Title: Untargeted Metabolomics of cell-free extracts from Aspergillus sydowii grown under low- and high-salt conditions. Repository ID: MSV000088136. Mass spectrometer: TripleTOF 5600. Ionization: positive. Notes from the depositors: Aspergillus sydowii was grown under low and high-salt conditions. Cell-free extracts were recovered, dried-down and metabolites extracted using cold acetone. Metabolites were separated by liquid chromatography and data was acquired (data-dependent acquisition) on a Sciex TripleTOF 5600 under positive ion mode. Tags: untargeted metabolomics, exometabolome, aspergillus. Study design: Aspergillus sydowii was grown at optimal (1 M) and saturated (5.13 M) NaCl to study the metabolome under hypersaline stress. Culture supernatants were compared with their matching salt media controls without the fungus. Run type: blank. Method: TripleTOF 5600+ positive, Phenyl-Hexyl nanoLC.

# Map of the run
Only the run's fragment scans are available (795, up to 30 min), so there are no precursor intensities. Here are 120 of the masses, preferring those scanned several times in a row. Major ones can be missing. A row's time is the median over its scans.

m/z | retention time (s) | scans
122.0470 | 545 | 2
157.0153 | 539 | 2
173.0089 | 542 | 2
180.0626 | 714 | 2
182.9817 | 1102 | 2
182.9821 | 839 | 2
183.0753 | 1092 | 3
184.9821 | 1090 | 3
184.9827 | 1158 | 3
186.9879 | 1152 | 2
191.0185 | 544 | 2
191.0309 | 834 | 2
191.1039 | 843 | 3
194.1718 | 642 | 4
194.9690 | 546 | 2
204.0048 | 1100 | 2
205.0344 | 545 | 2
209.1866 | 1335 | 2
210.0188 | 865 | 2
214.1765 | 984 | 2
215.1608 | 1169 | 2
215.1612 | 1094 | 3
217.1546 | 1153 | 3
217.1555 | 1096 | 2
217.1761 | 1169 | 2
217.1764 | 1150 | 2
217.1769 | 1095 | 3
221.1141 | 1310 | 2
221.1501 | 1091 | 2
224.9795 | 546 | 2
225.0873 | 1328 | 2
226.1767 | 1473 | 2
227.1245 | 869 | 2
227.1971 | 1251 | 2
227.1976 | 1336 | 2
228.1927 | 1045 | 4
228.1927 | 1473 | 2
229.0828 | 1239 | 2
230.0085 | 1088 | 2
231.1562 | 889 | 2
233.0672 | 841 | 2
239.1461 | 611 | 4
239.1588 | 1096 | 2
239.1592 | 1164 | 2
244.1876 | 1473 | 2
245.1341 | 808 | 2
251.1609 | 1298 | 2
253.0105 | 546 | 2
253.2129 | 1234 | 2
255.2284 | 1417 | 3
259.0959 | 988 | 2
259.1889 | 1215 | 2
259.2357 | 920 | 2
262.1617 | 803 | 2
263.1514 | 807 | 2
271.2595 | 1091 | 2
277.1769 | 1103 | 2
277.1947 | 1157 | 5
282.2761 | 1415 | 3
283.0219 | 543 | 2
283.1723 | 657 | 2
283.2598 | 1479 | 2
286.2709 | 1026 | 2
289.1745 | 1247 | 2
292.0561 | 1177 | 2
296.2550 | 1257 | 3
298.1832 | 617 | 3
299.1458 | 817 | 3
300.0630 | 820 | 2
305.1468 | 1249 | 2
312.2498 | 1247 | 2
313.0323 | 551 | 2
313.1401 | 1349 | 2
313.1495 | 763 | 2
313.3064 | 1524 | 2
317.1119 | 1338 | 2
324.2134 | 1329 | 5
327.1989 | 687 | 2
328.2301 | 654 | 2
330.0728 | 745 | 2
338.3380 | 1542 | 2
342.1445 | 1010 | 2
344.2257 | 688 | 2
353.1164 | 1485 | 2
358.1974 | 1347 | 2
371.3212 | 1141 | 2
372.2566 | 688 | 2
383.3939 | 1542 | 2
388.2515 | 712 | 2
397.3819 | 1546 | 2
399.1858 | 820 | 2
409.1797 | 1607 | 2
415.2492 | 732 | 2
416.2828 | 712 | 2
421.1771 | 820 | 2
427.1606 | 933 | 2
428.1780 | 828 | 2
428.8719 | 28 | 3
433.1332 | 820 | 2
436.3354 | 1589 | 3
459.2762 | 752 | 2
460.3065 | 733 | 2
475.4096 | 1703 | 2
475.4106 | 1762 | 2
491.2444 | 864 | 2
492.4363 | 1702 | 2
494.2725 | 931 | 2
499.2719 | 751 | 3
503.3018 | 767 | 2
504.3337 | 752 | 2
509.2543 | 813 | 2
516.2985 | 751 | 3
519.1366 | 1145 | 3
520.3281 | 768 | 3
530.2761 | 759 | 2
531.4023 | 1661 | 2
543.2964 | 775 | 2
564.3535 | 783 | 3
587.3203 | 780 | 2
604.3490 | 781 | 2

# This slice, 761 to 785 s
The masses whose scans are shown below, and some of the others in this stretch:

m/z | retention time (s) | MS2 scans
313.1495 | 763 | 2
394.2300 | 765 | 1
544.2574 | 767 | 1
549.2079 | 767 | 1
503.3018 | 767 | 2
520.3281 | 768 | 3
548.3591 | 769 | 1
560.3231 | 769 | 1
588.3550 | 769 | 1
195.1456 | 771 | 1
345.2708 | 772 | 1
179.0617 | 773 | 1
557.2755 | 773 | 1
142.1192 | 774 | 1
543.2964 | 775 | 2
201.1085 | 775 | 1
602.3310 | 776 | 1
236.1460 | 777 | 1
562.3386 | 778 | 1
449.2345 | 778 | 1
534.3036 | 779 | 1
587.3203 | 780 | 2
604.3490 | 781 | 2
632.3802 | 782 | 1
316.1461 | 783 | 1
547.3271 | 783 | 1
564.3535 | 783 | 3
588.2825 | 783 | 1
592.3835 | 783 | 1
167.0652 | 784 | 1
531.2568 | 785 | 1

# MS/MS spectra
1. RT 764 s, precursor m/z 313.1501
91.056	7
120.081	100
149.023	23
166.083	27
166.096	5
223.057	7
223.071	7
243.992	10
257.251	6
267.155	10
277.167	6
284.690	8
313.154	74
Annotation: Ranked ion formulas (unconfirmed): C13H21N4O5+ 0.13. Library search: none.

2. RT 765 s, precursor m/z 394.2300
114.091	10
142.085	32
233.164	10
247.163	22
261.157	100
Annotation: C20H32N3O5+; most likely C20H31N3O5 as [M+H]+. No structure assigned. (p = 0.84). Class: Carboxylic acids and derivatives.
Annotated peaks:
m/z 247.163 C11H23N2O4+
m/z 233.164 C14H21N2O+
m/z 142.085 C7H12NO2+
m/z 114.091 C6H12NO+

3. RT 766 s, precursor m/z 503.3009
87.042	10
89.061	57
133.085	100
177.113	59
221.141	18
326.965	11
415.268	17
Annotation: [M+H]+ of C22H46O12, probably undecaethylene glycol, OCCOCCOCCOCCOCCOCCOCCOCCOCCOCCOCCO. (p = 0.83). Class: Organooxygen compounds.
Annotated peaks:
m/z 221.141 C10H21O5+ (*CCOCCOCCOCCOCCO)
m/z 177.113 C8H17O4+ (*CCOCCOCCOCCO)
m/z 133.085 C6H13O3+ (*CCOCCOCCO)
m/z 89.061 C4H9O2+ (*CCOCCO)
m/z 87.042 C4H7O2+
Chance of each structure for C22H46O12 [M+H]+:
83% undecaethylene glycol, OCCOCCOCCOCCOCCOCCOCCOCCOCCOCCOCCO
17% not listed

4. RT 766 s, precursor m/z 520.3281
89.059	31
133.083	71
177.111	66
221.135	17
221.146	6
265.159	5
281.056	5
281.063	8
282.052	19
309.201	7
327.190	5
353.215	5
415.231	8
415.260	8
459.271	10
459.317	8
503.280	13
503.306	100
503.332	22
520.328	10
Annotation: Appears at about the same time as scan 3, and together they fit one molecule, C22H46O12, as [M+H]+ there and [M+NH4]+ here. [M+NH4]+ of C22H46O12; best candidate, uncertain: undecaethylene glycol, OCCOCCOCCOCCOCCOCCOCCOCCOCCOCCOCCO. This ion alone may not settle the call. (p = 0.52).
Annotated peaks:
m/z 520.328 C22H50NO12+ precursor
m/z 503.306 C22H47O12+ (loss of NH3)
m/z 265.159 C19H21O+
m/z 221.135 C17H17+
m/z 177.111 C8H17O4+
m/z 89.059 C4H9O2+

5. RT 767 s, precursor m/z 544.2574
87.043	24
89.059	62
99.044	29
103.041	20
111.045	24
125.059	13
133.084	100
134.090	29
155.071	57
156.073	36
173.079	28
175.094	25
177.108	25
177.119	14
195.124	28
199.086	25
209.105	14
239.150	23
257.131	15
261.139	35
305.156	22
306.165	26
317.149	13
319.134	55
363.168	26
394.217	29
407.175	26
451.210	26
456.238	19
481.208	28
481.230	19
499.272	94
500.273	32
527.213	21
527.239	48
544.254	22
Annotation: Precursor loses CO2 to 500.273. Low-mass fragments fit 89.059 C4H9O2+, 87.043 C4H7O2+. Possible markers: 89.059 (polyethylene glycol unit). No formula scored well. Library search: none.

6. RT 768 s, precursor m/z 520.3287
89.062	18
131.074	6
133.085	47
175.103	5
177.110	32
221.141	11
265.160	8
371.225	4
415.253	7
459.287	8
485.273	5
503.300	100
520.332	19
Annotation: Comes out with scan 3, and the two masses fit one molecule, C22H46O12, as [M+H]+ there and [M+NH4]+ here. The ion is then C22H50NO12+.

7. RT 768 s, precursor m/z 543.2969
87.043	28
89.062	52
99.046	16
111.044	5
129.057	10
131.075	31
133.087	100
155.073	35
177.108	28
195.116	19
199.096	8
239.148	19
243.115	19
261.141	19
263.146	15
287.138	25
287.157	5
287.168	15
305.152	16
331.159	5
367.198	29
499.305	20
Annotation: Best ion formula, uncertain: C24H47O13+. This scan alone may not settle the call. (p = 0.62).
Annotated peaks:
m/z 367.198 C16H31O9+
m/z 331.159 C12H27O10+
m/z 287.168 C18H23O3+
m/z 263.146 C19H19O+
m/z 243.115 C19H15+
m/z 239.148 C10H23O6+
m/z 199.096 C10H15O4+
m/z 195.116 C15H15+
m/z 133.087 C6H13O3+
m/z 111.044 C6H7O2+
m/z 99.046 C5H7O2+
m/z 87.043 C4H7O2+

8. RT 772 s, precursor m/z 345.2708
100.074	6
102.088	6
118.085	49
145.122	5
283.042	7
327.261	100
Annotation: Precursor loses H2O to 327.261. Ranked ion formulas (unconfirmed): C18H37N2O4+ 0.78. Top candidate: [M+H]+ of C18H36N2O4. If C18H37N2O4+: assigned product ions: 327.261 C18H35N2O3+, 145.122 C8H17O2+, 118.085 C5H12NO2+, 100.074 C5H10NO+. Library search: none.

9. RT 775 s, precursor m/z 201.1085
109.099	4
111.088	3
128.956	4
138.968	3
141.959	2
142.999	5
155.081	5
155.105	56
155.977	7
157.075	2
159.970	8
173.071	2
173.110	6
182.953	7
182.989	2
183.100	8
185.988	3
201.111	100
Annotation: Precursor loses H2O to 183.100, CH2O2 to 155.105. No formula scored well. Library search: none.

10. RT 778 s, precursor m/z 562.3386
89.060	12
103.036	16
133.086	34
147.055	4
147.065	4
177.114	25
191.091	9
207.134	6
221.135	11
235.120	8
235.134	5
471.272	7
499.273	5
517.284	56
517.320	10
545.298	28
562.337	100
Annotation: Precursor loses CH3NO to 517.320, C2H7N to 517.284. Low-mass fragments fit 89.060 C4H9O2+. Possible markers: 89.060 (polyethylene glycol unit). No formula scored well. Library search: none.

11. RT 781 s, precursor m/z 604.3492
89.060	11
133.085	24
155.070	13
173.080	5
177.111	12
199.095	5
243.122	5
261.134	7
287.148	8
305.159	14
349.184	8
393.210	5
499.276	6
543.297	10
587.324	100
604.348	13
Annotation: C26H54NO14+; most likely C26H50O14 as [M+NH4]+. No structure assigned. (p = 0.96).
Annotated peaks:
m/z 604.348 C26H54NO14+ precursor
m/z 587.324 C26H51O14+ (loss of NH3)
m/z 543.297 C24H47O13+ (loss of C2H7NO)
m/z 499.276 C22H43O12+
m/z 305.159 C14H25O7+
m/z 287.148 C14H23O6+
m/z 261.134 C12H21O6+
m/z 243.122 C12H19O5+
m/z 199.095 C10H15O4+
m/z 177.111 C8H17O4+
m/z 173.080 C8H13O4+
m/z 155.070 C8H11O3+
m/z 133.085 C6H13O3+
m/z 89.060 C4H9O2+

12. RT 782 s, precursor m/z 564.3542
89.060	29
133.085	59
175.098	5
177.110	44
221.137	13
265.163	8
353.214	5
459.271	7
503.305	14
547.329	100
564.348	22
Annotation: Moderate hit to dodecaethylene glycol, OCCOCCOCCOCCOCCOCCOCCOCCOCCOCCOCCOCCO; C24H50O13 as [M+NH4]+. The formula is firmer than the structure. Class: Organic oxygen compounds > Organooxygen compounds.
Annotated peaks:
m/z 547.329 C24H51O13+ (loss of NH3)
m/z 503.305 C22H47O12+ (loss of C2H7NO)
m/z 265.163 C12H25O6+
m/z 221.137 C10H21O5+
m/z 177.110 C8H17O4+
m/z 175.098 C8H15O4+
m/z 133.085 C6H13O3+
m/z 89.060 C4H9O2+

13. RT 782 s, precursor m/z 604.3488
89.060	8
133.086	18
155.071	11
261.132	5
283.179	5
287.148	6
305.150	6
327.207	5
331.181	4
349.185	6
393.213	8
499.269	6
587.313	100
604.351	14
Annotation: Low-mass fragments fit 89.060 C4H9O2+. Ranked ion formulas (unconfirmed): C33H50NO9+ 0.30. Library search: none.

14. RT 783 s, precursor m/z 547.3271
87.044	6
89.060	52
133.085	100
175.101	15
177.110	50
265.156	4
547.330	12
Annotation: Appears at about the same time as scan 12, and together they fit one molecule, C24H50O13, as [M+NH4]+ there and [M+H]+ here. [M+H]+ of C24H50O13, probably dodecaethylene glycol, OCCOCCOCCOCCOCCOCCOCCOCCOCCOCCOCCOCCO. (p = 0.81). Class: Organooxygen compounds.
Annotated peaks:
m/z 547.330 C24H51O13+ precursor
m/z 265.156 C19H21O+
m/z 133.085 C6H13O3+ (*CCOCCOCCO)
m/z 89.060 C4H9O2+ (*CCOCCO)
m/z 87.044 C4H7O2+
Chance of each structure for C24H50O13 [M+H]+:
81% dodecaethylene glycol, OCCOCCOCCOCCOCCOCCOCCOCCOCCOCCOCCOCCO
19% not listed

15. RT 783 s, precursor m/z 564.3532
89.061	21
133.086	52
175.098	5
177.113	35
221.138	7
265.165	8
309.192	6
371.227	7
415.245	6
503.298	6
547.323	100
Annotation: Elutes with scan 14, and together they fit one molecule, C24H50O13, as [M+H]+ there and [M+NH4]+ here. [M+NH4]+ of C24H50O13, probably dodecaethylene glycol, OCCOCCOCCOCCOCCOCCOCCOCCOCCOCCOCCOCCO. (p = 0.80). Class: Organooxygen compounds.
Annotated peaks:
m/z 371.227 C16H35O9+ (*OCCOCCOCCOCCOCCOCCOCCOCCO)
m/z 309.192 C14H29O7+ (*CCOCCOCCOCCOCCOCCOCCO)
m/z 265.165 C12H25O6+ (*CCOCCOCCOCCOCCOCCO)
m/z 221.138 C10H21O5+ (*CCOCCOCCOCCOCCO)
m/z 177.113 C8H17O4+ (*CCOCCOCCOCCO)
m/z 175.098 C8H15O4+
m/z 133.086 C6H13O3+ (*CCOCCOCCO)
m/z 89.061 C4H9O2+ (*CCOCCO)
Chance of each structure for C24H50O13 [M+NH4]+:
80% dodecaethylene glycol, OCCOCCOCCOCCOCCOCCOCCOCCOCCOCCOCCOCCO
20% not listed

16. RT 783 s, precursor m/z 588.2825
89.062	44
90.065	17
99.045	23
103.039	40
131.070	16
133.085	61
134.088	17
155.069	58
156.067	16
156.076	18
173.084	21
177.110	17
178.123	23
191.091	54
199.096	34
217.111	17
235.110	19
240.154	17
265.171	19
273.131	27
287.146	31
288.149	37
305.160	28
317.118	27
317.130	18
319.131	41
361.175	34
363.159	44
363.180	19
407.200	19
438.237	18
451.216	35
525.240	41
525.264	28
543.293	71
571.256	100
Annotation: Precursor loses NH3 to 571.256. Low-mass fragments fit 103.039 C4H7O3+, 89.062 C4H9O2+. Possible markers: 89.062 (polyethylene glycol unit). Ranked ion formulas (unconfirmed): C28H46NO10S+ 0.34; C28H48NO8P2+ 0.30. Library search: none.

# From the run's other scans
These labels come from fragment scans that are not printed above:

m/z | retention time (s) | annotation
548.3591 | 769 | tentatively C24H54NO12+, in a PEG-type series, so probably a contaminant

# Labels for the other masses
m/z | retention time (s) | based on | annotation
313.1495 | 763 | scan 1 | unknown
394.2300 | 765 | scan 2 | probably C20H31N3O5 [M+H]+
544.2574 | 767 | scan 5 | unknown
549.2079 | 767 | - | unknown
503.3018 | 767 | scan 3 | likely undecaethylene glycol, C22H46O12 [M+H]+, usually a lab contaminant
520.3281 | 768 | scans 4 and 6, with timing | probably [M+NH4]+ of the molecule that gives 503.3018 (likely undecaethylene glycol), usually a lab contaminant
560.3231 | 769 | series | likely a PEG-type polymer or detergent, in a series with steps of C2H4O
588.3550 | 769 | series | likely a PEG-type polymer or detergent, in a series with steps of C2H4O
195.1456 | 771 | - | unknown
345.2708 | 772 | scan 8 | unknown
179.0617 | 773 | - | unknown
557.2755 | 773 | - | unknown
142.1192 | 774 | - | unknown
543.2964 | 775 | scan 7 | tentatively C24H47O13+, in a PEG-type series, so probably a contaminant
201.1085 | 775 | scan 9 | unknown
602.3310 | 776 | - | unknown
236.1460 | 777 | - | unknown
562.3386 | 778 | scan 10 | unknown
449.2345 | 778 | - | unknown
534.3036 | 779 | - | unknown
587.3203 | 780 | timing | probably [M+H]+ of the molecule that gives 604.3490 (C26H50O14), in a PEG-type series, so probably a contaminant
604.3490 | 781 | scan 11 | probably C26H50O14 [M+NH4]+, in a PEG-type series, so probably a contaminant
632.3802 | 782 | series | likely a PEG-type polymer or detergent, in a series with steps of C2H4O
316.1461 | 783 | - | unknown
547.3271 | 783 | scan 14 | likely dodecaethylene glycol, C24H50O13 [M+H]+, usually a lab contaminant
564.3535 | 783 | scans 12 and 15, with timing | probably [M+NH4]+ of the molecule that gives 547.3271 (likely dodecaethylene glycol), usually a lab contaminant
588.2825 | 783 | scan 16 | unknown
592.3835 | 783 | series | likely a PEG-type polymer or detergent, in a series with steps of C2H4O
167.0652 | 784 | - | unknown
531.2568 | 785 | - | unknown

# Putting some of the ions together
- At 767 s, 2 masses probably come from one molecule, likely undecaethylene glycol (C22H46O12), usually a lab contaminant: 503.3018 [M+H]+ and 520.3281 [M+NH4]+.
- At 781 s, 2 masses probably come from one molecule, C26H50O14, in a PEG-type series, so probably a contaminant: 604.3490 [M+NH4]+ and 587.3203 [M+H]+.
- At 783 s, 2 masses probably come from one molecule, likely dodecaethylene glycol (C24H50O13), usually a lab contaminant: 547.3271 [M+H]+ and 564.3535 [M+NH4]+.